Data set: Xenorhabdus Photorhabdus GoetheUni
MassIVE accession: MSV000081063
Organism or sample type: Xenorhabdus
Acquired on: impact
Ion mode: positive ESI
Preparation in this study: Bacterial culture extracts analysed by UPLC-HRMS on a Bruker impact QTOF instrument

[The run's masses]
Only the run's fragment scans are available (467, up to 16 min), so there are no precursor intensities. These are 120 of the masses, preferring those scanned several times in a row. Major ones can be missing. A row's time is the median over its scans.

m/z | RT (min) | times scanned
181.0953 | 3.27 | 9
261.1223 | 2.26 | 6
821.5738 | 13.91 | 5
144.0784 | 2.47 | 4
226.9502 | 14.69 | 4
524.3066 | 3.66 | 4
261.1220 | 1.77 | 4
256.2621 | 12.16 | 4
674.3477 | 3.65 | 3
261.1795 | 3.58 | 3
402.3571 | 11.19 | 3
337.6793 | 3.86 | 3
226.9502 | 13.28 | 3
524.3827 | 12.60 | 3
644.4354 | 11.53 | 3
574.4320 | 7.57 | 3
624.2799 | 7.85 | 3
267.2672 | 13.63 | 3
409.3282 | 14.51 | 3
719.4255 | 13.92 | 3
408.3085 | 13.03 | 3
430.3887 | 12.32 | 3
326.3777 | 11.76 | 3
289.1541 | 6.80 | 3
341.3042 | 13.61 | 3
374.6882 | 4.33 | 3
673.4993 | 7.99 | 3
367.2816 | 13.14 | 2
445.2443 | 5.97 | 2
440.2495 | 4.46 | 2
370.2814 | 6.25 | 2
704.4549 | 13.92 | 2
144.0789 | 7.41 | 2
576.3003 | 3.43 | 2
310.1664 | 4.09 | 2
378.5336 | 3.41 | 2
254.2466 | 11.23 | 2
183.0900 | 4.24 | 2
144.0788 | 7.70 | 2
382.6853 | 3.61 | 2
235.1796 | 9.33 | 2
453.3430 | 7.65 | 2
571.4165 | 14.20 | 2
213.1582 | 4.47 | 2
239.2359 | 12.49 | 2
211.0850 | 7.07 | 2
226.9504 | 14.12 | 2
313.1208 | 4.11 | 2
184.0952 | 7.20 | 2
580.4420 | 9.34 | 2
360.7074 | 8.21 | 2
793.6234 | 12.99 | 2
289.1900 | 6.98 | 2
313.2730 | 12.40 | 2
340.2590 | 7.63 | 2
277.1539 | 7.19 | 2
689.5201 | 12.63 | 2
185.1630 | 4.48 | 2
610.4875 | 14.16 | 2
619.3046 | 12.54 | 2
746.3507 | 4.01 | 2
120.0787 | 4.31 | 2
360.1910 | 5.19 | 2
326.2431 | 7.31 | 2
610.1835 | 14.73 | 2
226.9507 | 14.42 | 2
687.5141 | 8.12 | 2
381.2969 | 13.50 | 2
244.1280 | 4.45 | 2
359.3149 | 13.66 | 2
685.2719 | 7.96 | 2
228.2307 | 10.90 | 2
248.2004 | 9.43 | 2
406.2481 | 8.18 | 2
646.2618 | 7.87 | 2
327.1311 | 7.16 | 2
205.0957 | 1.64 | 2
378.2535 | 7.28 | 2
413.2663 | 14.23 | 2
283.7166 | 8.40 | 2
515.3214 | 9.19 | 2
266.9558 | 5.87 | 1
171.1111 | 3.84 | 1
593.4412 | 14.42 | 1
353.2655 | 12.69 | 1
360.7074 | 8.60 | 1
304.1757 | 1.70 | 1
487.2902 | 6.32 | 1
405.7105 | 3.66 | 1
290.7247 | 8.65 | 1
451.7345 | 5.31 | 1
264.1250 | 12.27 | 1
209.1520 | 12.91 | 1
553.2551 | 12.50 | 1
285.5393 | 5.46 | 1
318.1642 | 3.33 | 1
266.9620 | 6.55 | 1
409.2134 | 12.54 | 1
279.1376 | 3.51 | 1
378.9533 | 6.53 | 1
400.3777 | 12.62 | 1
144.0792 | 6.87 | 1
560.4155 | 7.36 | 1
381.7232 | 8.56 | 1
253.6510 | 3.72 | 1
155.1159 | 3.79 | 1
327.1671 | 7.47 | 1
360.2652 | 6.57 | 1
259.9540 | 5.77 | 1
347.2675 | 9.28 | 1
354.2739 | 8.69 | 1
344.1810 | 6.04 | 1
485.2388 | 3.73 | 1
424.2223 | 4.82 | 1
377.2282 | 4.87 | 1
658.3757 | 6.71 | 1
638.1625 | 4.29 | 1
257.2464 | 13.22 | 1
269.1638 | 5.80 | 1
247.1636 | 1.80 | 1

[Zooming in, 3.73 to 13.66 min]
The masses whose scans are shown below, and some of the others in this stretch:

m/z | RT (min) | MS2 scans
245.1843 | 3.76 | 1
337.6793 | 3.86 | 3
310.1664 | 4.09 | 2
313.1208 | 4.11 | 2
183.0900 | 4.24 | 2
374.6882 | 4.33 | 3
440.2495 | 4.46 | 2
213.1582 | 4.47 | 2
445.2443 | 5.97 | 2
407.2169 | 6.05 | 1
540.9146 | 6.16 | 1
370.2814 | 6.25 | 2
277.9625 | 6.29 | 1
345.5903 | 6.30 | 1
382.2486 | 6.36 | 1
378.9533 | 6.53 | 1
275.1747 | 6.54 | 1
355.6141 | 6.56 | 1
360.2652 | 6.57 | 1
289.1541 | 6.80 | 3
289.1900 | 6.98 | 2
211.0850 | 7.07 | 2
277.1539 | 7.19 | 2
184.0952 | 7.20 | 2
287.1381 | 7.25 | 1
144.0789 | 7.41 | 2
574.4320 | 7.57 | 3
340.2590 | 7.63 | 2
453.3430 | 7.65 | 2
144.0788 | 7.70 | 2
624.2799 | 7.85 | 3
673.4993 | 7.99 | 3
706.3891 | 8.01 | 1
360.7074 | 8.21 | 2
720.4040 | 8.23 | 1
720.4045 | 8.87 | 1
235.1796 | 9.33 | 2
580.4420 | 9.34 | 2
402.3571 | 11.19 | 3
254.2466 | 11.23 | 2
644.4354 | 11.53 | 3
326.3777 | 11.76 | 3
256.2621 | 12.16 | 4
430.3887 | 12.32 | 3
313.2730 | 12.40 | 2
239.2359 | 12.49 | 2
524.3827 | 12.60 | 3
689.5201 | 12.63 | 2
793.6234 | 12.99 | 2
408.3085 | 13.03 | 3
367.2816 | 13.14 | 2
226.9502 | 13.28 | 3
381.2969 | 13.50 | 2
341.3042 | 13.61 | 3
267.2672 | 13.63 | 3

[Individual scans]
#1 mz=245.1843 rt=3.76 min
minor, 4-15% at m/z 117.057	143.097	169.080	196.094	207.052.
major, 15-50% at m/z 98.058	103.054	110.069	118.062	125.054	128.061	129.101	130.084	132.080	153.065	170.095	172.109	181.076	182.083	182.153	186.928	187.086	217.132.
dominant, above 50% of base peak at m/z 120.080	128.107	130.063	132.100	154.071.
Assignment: Likely formula C12H24N2O3 ([M+H]+, ion C12H25N2O3+). A better scan would help confirm this. Estimated probability 0.92.
Fragment ions: 182.153 = C11H20NO+ loss of CH5NO2 | 132.100 = C6H14NO2+ loss of C6H11NO | 132.080 = C9H10N+ | 130.084 = C6H12NO2+ loss of C6H13NO | 130.063 = C9H8N+ | 129.101 = C6H13N2O+ loss of C6H12O2 | 128.107 = C7H14NO+ loss of C5H11NO2 | 120.080 = C8H10N+ | 103.054 = C8H7+ | 98.058 = C5H8NO+ loss of C7H17NO2

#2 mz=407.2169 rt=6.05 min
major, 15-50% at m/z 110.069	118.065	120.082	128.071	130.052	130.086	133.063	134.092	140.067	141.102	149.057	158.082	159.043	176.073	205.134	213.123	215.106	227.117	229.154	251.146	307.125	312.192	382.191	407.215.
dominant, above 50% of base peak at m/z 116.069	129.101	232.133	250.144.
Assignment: By mass alone: 116.069 C5H10NO2+.

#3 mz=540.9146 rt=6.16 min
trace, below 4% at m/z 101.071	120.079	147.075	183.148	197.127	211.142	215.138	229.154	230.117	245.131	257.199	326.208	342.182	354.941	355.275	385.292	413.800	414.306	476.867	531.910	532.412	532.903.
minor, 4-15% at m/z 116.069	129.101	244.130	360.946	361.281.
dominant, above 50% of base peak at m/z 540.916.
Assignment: By mass alone: 116.069 C5H10NO2+, 101.071 C4H9N2O+.

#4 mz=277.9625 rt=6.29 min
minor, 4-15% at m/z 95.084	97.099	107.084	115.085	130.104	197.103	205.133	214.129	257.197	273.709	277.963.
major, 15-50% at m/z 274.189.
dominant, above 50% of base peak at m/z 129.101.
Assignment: No annotation.

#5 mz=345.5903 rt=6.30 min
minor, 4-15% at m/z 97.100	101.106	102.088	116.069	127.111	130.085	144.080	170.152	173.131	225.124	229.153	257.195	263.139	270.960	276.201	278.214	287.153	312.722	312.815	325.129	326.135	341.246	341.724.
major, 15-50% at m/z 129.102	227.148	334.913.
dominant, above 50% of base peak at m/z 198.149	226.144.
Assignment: By mass alone: 144.080 C10H10N+, 116.069 C5H10NO2+, 101.106 C5H13N2+, 97.100 C7H13+.

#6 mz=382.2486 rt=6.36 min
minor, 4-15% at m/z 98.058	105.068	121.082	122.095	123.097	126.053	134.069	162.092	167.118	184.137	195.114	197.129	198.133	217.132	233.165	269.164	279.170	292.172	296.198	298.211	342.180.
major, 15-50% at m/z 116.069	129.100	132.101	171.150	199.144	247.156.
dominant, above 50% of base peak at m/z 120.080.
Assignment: Likely formula C23H31N3O2 ([M+H]+, ion C23H32N3O2+). A better scan would help confirm this. Estimated probability 0.88.
Fragment ions: 298.211 = C20H28NO+ loss of C3H4N2O | 296.198 = C20H26NO+ loss of C3H6N2O | 279.170 = C20H23O+ loss of C3H9N3O | 269.164 = C17H21N2O+ loss of C6H11NO | 233.165 = C14H21N2O+ loss of C9H11NO | 217.132 = C13H17N2O+ loss of C10H15NO | 199.144 = C10H19N2O2+ loss of C13H13N | 197.129 = C15H17+ loss of C8H15N3O2 | 195.114 = C15H15+ loss of C8H17N3O2 | 167.118 = C9H15N2O+ | 134.069 = C7H8N3+ | 132.101 = C6H14NO2+ | 129.100 = C6H13N2O+ | 126.053 = C6H8NO2+ | 122.095 = C8H12N+ | 120.080 = C8H10N+ | 116.069 = C5H10NO2+ | 105.068 = C8H9+ | 98.058 = C5H8NO+

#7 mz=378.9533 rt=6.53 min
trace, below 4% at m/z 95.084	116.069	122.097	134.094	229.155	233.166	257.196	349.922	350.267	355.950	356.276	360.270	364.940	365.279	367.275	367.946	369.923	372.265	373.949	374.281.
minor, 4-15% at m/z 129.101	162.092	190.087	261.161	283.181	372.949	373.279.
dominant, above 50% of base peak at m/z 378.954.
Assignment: By mass alone: 122.097 C8H12N+, 116.069 C5H10NO2+.

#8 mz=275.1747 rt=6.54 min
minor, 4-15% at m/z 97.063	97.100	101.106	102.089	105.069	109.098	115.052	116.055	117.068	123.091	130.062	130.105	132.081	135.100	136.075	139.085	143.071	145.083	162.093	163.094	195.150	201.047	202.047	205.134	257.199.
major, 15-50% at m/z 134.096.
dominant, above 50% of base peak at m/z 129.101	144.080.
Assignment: Likely formula C16H22N2O2 ([M+H]+, ion C16H23N2O2+). Estimated probability 0.80.
Fragment ions: 205.134 = C12H17N2O+ loss of C4H6O | 144.080 = C10H10N+ loss of C6H13NO2 | 139.085 = C7H11N2O+ loss of C9H12O | 136.075 = C8H10NO+ loss of C8H13NO | 134.096 = C9H12N+ loss of C7H11NO2 | 132.081 = C9H10N+ loss of C7H13NO2 | 130.062 = C9H8N+ loss of C7H15NO2 | 129.101 = C6H13N2O+ loss of C10H10O | 123.091 = C7H11N2+ loss of C9H12O2 | 117.068 = C9H9+ loss of C7H14N2O2 | 115.052 = C9H7+ loss of C7H16N2O2 | 109.098 = C8H13+ loss of C8H10N2O2 | 105.069 = C8H9+ loss of C8H14N2O2 | 102.089 = C5H12NO+ loss of C11H11NO | 101.106 = C5H13N2+ loss of C11H10O2 | 97.100 = C7H13+ loss of C9H10N2O2 | 97.063 = C6H9O+ loss of C10H14N2O
Ranked candidates for C16H22N2O2 [M+H]+: 6-hydroxy-N-[2-(1H-indol-3-yl)ethyl]hexanamide, O=C(CCCCCO)NCCc1c[nH]c2ccccc12 (0.15) | 2-Hydroxy-N-[2-(1H-indol-3-yl)ethyl]-3-methylpentanamide, CCC(C)C(O)C(=O)NCCc1c[nH]c2ccccc12 (0.05) | N-[2-(1H-indol-3-yl)ethyl]-4-methoxypentanamide, COC(C)CCC(=O)NCCc1c[nH]c2ccccc12 (0.04) | something else (0.76)

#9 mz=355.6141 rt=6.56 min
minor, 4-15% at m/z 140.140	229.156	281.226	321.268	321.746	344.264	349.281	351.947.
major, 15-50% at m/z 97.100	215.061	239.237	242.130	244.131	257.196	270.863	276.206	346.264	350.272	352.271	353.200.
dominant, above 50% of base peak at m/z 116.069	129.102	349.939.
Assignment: By mass alone: 116.069 C5H10NO2+, 97.100 C7H13+.

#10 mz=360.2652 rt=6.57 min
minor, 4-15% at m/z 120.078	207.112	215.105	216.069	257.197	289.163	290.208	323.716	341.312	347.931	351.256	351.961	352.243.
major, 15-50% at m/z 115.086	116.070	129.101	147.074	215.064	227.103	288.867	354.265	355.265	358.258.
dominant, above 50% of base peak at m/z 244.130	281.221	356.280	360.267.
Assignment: By mass alone: 116.070 C5H10NO2+, 115.086 C5H11N2O+.

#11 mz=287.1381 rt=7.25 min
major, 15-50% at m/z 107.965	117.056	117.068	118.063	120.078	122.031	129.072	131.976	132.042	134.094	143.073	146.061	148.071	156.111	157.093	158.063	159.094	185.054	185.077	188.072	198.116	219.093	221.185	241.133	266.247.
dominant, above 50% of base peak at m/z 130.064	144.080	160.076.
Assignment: Ion formula probably C16H19N2O3+.

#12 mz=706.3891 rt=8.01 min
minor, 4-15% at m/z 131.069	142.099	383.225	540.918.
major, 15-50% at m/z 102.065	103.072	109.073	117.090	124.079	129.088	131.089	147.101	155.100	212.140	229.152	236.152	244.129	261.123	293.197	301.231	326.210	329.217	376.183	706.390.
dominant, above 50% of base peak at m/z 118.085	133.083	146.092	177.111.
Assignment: By mass alone: 118.085 C5H12NO2+.

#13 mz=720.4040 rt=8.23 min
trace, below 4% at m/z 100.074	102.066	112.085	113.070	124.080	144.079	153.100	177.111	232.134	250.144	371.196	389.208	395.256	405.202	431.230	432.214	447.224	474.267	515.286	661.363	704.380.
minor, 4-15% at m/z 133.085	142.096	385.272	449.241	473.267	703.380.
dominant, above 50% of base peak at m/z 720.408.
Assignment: Formula candidates: C37H58N3O11+, score 0.29.

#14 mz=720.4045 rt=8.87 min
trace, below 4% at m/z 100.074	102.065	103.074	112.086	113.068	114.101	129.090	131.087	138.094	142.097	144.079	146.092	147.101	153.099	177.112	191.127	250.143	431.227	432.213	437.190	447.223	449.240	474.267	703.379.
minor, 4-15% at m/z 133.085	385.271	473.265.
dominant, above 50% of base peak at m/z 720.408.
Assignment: Mass differences fit NH3 to 703.379. Formula candidates: C35H63NO12P+, score 0.35; C37H58N3O11+, score 0.23; C42H58NO9+, score 0.20.

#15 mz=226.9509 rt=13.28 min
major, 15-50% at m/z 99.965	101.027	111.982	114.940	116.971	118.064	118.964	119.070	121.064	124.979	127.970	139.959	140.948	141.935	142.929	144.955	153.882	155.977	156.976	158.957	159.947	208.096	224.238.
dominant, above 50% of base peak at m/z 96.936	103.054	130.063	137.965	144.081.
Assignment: No confident match or formula.

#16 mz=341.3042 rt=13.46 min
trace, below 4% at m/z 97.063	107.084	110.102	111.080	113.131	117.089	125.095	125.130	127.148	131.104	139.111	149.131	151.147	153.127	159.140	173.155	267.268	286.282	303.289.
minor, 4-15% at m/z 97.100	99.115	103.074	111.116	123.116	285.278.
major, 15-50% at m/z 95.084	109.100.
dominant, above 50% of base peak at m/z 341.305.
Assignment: Likely the lipid MG 18:0 (C21H42O4, [M+H-H2O]+). Estimated probability 0.81.
Fragment ions: 341.305 = C21H41O3+ (precursor) | 303.289 = C18H39O3+ loss of C3H2 | 285.278 = C18H37O2+ loss of C3H4O | 267.268 = C18H35O+ loss of C3H6O2 | 153.127 = C10H17O+ loss of C11H24O2 | 151.147 = C11H19+ loss of C10H22O3 | 139.111 = C9H15O+ | 125.130 = C9H17+ | 125.095 = C8H13O+ | 123.116 = C9H15+ | 117.089 = C6H13O2+ | 113.131 = C8H17+ | 111.116 = C8H15+ | 111.080 = C7H11O+ | 109.100 = C8H13+ | 107.084 = C8H11+ | 103.074 = C5H11O2+ | 99.115 = C7H15+ | 97.100 = C7H13+ | 97.063 = C6H9O+ | 95.084 = C7H11+

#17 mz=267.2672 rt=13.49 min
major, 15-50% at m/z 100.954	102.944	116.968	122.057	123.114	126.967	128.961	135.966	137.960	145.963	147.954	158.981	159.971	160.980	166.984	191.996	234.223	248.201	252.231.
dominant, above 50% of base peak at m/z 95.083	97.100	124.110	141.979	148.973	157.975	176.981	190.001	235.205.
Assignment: Ion formula probably C18H35O+. A better scan would help confirm this. Much of the strong signal is not assigned to this ion.

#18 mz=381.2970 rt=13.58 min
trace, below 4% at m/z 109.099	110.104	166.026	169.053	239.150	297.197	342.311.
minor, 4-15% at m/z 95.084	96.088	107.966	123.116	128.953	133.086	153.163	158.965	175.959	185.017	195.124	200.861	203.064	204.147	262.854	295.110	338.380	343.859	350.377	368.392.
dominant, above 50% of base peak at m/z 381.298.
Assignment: Ion formula probably C21H42NaO4+. Another ion of the same compound would help confirm this.

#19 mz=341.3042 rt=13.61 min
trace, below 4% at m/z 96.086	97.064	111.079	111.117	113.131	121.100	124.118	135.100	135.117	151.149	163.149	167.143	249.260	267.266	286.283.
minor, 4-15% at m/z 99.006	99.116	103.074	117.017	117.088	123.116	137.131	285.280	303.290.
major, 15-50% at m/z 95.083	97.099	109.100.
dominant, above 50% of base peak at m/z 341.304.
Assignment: Likely the lipid MG 18:0 (C21H42O4, [M+H-H2O]+). Estimated probability 0.77.
Fragment ions: 341.304 = C21H41O3+ (precursor) | 303.290 = C18H39O3+ loss of C3H2 | 267.266 = C18H35O+ loss of C3H6O2 | 167.143 = C11H19O+ loss of C10H22O2 | 137.131 = C10H17+ | 135.117 = C10H15+ | 135.100 = C6H15O3+ | 123.116 = C9H15+ | 121.100 = C9H13+ | 113.131 = C8H17+ | 111.117 = C8H15+ | 111.079 = C7H11O+ | 109.100 = C8H13+ | 103.074 = C5H11O2+ | 99.116 = C7H15+ | 97.099 = C7H13+ | 97.064 = C6H9O+ | 95.083 = C7H11+

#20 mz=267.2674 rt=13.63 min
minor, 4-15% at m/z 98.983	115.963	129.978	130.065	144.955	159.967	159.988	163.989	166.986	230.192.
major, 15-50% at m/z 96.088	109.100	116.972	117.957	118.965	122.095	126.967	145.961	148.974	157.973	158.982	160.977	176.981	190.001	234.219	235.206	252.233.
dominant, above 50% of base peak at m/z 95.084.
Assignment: Ion formula probably C18H35O+. A better scan would help confirm this. Much of the strong signal is not assigned to this ion.

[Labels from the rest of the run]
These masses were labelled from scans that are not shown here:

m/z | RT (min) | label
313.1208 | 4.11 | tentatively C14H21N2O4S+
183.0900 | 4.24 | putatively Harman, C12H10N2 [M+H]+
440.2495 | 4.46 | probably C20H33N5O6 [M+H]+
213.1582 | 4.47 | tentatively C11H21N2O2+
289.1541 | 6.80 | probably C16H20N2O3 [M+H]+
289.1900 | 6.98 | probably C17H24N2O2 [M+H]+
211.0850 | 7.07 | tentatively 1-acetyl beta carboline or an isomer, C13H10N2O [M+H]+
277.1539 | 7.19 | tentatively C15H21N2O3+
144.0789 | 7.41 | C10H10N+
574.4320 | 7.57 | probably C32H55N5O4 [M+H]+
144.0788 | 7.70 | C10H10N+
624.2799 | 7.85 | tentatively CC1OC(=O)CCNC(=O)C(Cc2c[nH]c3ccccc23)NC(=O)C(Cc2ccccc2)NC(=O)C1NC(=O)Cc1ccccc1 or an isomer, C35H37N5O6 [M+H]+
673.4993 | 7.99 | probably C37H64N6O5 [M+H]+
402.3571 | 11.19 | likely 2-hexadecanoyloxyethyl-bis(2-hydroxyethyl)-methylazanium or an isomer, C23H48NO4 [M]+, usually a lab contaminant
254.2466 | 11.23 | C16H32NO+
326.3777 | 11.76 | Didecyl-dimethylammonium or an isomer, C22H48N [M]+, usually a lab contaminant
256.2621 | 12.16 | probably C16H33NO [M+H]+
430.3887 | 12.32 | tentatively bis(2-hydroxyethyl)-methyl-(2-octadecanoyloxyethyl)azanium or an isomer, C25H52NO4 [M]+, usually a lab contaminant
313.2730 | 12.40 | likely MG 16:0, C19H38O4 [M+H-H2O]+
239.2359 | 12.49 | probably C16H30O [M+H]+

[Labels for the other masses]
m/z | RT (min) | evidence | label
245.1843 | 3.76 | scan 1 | probably C12H24N2O3 [M+H]+
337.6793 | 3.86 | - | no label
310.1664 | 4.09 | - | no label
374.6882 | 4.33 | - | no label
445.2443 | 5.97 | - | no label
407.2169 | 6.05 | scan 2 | no label
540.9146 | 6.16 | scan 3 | no label
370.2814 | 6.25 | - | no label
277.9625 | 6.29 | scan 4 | no label
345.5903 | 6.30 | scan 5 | no label
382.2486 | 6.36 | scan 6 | probably C23H31N3O2 [M+H]+
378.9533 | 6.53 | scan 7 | no label
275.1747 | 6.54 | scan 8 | probably C16H22N2O2 [M+H]+
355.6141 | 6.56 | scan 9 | no label
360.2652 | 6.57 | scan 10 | no label
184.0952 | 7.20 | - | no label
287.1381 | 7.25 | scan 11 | tentatively C16H19N2O3+
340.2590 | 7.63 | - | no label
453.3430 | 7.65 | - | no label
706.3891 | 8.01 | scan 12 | no label
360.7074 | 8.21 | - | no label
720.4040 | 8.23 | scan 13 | no label
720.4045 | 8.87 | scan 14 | no label
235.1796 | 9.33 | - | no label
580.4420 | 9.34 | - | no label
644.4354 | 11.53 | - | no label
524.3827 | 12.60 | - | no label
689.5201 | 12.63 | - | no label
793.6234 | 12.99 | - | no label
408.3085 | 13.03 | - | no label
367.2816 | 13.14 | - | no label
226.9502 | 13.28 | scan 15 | no label
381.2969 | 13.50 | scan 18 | tentatively C21H42NaO4+
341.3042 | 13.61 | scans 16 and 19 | likely MG 18:0, C21H42O4 [M+H-H2O]+
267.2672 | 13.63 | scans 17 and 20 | tentatively C18H35O+ (the spectrum may be mixed)